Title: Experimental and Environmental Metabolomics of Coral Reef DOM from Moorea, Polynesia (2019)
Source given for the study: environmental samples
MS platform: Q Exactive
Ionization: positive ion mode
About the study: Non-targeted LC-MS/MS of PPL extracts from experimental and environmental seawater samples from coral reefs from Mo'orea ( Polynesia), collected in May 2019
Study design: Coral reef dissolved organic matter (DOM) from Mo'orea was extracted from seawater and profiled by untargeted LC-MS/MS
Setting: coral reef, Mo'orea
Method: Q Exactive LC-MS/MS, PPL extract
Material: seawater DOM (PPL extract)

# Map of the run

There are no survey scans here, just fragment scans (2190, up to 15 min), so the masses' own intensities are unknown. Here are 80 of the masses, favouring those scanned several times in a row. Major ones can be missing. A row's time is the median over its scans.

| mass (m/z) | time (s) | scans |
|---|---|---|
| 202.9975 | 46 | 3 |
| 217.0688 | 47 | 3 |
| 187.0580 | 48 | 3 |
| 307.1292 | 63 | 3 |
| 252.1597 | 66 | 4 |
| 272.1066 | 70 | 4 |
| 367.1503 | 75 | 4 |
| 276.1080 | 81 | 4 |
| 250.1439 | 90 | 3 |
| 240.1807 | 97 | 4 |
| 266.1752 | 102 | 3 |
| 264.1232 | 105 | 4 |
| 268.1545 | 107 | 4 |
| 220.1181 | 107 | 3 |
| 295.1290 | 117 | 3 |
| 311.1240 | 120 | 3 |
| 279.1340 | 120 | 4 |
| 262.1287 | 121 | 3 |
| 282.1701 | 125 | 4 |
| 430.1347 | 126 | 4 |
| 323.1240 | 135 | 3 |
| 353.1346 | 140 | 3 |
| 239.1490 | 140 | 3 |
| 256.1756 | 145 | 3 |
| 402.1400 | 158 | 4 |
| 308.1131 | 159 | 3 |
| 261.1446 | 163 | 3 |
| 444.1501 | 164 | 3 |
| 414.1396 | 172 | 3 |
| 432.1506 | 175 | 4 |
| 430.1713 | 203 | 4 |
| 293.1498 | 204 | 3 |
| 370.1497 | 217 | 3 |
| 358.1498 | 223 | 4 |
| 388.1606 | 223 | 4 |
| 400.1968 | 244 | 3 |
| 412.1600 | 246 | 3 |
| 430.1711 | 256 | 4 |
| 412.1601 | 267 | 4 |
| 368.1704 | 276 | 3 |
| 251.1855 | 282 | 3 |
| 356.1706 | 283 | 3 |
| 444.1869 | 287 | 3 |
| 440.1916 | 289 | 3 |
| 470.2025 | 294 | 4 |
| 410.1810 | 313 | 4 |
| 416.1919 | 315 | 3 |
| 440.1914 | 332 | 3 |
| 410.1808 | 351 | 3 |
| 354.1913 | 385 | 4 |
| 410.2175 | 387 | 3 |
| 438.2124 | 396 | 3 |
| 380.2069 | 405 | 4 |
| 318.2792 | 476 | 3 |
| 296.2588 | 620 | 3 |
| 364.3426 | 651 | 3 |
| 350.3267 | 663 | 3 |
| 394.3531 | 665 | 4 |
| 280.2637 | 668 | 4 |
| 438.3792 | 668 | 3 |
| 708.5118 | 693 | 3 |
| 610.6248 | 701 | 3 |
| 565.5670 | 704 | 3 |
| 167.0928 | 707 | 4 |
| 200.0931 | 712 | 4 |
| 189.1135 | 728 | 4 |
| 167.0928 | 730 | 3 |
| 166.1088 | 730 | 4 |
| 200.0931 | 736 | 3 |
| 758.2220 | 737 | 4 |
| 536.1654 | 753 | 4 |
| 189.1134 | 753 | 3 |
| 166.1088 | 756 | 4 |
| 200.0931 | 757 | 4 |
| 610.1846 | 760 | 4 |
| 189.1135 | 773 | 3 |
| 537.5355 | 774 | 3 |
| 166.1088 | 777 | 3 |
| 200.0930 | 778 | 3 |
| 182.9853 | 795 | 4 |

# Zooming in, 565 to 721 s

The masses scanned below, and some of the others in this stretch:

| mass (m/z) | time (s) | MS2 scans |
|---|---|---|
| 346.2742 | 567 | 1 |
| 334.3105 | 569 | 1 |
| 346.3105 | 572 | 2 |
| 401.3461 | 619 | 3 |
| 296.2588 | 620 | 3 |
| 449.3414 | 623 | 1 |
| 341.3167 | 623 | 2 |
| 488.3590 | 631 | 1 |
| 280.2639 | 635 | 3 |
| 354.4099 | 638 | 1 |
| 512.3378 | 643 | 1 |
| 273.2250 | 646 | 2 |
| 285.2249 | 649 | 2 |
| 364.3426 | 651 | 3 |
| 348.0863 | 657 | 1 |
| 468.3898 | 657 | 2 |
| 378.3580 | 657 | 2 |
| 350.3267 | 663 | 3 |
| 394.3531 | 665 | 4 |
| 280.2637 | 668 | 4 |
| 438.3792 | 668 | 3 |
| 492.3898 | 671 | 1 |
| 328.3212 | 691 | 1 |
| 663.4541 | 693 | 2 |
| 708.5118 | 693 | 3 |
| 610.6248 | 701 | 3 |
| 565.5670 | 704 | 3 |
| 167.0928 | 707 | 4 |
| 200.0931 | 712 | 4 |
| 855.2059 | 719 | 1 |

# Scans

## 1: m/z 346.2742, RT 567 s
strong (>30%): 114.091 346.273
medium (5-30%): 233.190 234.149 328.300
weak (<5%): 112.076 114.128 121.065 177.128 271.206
Ion formula C22H36NO2+; adduct and structure open. (p = 0.98).
Peak formulas, by exact mass:
- 112.076 = C6H10NO+
- 114.091 = C6H12NO+
- 114.128 = C7H16N+
- 121.065 = C8H9O+
- 177.128 = C12H17O+
- 233.190 = C16H25O+
- 234.149 = C14H20NO2+
- 271.206 = C19H27O+ (loss of C3H9NO)
- 346.273 = C22H36NO2+ precursor

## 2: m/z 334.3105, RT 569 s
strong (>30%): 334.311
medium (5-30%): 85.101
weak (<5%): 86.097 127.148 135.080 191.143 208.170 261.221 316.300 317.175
Ion formula C22H40NO+; adduct and structure open. (p = 0.99).
Peak formulas, by exact mass:
- 85.101 = C6H13+
- 86.097 = C5H12N+
- 127.148 = C9H19+
- 135.080 = C9H11O+
- 191.143 = C13H19O+
- 208.170 = C13H22NO+
- 261.221 = C18H29O+ (loss of C4H11N)
- 316.300 = C22H38N+ (loss of H2O)
- 334.311 = C22H40NO+ precursor

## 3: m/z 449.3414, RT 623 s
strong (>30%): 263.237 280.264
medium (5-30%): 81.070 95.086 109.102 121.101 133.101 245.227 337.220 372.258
Tentative composition C31H45O2+. Another ion of the same compound would help confirm this.

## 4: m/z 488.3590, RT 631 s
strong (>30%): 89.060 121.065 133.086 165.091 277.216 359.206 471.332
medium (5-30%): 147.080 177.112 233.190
[M+NH4]+ of C26H46O7, probably CC(C)(C)CC(C)(C)c1ccc(OCCOCCOCCOCCOCCOCCO)cc1. (p = 0.77). Class: Benzene and substituted derivatives.
Possible structures for C26H46O7 [M+NH4]+ (probability):
- CC(C)(C)CC(C)(C)c1ccc(OCCOCCOCCOCCOCCOCCO)cc1 77%
- other 23%
Peak formulas, by exact mass:
- 121.065 = C8H9O+
- 147.080 = C10H11O+
- 165.091 = C10H13O2+
- 233.190 = C16H25O+ (piece *CCOc1ccc(C(C)(C)CC(C)(C)C)cc1)
- 359.206 = C18H31O7+ (piece *c1ccc(OCCOCCOCCOCCOCCOCCO)cc1)
- 471.332 = C26H47O7+ (loss of NH3)

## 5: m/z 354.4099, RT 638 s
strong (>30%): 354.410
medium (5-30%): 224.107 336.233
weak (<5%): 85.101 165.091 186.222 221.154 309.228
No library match. No formula scored well. Low-mass fragments fit 85.101 C6H13+.

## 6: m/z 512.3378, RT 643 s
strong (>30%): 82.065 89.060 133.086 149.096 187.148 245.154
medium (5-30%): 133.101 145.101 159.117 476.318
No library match. No formula scored well. Low-mass fragments fit 159.117 C12H15+, 149.096 C10H13O+, 145.101 C11H13+, 133.101 C10H13+, 133.086 C6H13O3+, 89.060 C4H9O2+, 82.065 C5H8N+. Often a marker: 133.086 (polyethylene glycol unit), 89.060 (polyethylene glycol unit); isomers are possible.

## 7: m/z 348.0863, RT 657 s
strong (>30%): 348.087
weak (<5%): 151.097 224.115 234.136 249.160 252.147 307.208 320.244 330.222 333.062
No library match. No formula scored well. Low-mass fragments fit 151.097 C6H15O4+.

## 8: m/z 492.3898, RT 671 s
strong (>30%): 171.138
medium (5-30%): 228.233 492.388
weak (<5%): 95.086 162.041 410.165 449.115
Tentative composition C26H54NO7+. Another ion of the same compound would help confirm this. (p = 0.60).
Peak formulas, by exact mass:
- 95.086 = C7H11+
- 171.138 = C10H19O2+
- 228.233 = C14H30NO+
- 492.388 = C26H54NO7+ precursor

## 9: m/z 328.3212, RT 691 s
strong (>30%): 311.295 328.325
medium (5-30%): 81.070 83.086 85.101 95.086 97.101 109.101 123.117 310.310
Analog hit: Heptadecanoyl Ethanolamide | CCCCCCCCCCCCCCCCC(=O)NCCO | [M+H]+ | delta +14.0157 | +CH2. Likely C20H41NO2, observed as [M+H]+. Suggests one more CH2 (methylated form or homolog). The link is tentative.
Peak formulas, by exact mass:
- 81.070 = C6H9+
- 83.086 = C6H11+
- 85.101 = C6H13+
- 95.086 = C7H11+
- 97.101 = C7H13+
- 109.101 = C8H13+
- 123.117 = C9H15+
- 310.310 = C20H40NO+ (loss of H2O)
- 311.295 = C20H39O2+ (loss of NH3)

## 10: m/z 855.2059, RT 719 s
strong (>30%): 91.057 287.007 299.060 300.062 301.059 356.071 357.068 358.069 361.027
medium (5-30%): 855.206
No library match. No formula scored well.

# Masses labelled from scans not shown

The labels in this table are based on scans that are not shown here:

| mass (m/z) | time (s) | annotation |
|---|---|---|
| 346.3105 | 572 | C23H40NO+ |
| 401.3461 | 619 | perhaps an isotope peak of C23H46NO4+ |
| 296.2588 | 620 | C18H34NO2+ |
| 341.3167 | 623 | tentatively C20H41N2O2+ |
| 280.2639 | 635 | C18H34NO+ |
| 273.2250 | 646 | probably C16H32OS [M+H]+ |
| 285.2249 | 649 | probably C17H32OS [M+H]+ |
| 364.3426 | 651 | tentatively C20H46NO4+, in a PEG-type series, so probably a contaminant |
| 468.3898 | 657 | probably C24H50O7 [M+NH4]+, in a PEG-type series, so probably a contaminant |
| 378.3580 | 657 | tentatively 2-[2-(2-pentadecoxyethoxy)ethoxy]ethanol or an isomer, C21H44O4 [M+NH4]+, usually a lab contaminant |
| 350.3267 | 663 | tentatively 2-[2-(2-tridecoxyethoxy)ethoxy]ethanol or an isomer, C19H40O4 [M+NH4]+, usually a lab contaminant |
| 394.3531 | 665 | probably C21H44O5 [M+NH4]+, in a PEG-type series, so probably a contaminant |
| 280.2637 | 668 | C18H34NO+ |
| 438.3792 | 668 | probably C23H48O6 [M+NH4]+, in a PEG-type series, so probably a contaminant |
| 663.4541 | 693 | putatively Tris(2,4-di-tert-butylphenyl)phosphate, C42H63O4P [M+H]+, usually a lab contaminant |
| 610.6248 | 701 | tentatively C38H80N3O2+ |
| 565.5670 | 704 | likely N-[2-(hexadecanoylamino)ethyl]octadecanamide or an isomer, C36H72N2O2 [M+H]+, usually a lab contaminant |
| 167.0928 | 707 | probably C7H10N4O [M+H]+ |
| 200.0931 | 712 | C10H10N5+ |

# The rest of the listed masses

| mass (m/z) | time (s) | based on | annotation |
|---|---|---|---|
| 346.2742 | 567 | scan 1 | C22H36NO2+ |
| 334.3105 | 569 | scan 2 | C22H40NO+ |
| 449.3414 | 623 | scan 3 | tentatively C31H45O2+ |
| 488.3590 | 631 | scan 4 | likely CC(C)(C)CC(C)(C)c1ccc(OCCOCCOCCOCCOCCOCCO)cc1, C26H46O7 [M+NH4]+, usually a lab contaminant |
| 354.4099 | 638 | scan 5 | unassigned |
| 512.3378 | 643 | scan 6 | unassigned |
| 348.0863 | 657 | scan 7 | unassigned |
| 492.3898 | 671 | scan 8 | tentatively C26H54NO7+ |
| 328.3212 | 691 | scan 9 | probably C20H41NO2 [M+H]+ |
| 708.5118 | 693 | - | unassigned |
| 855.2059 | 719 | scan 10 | unassigned |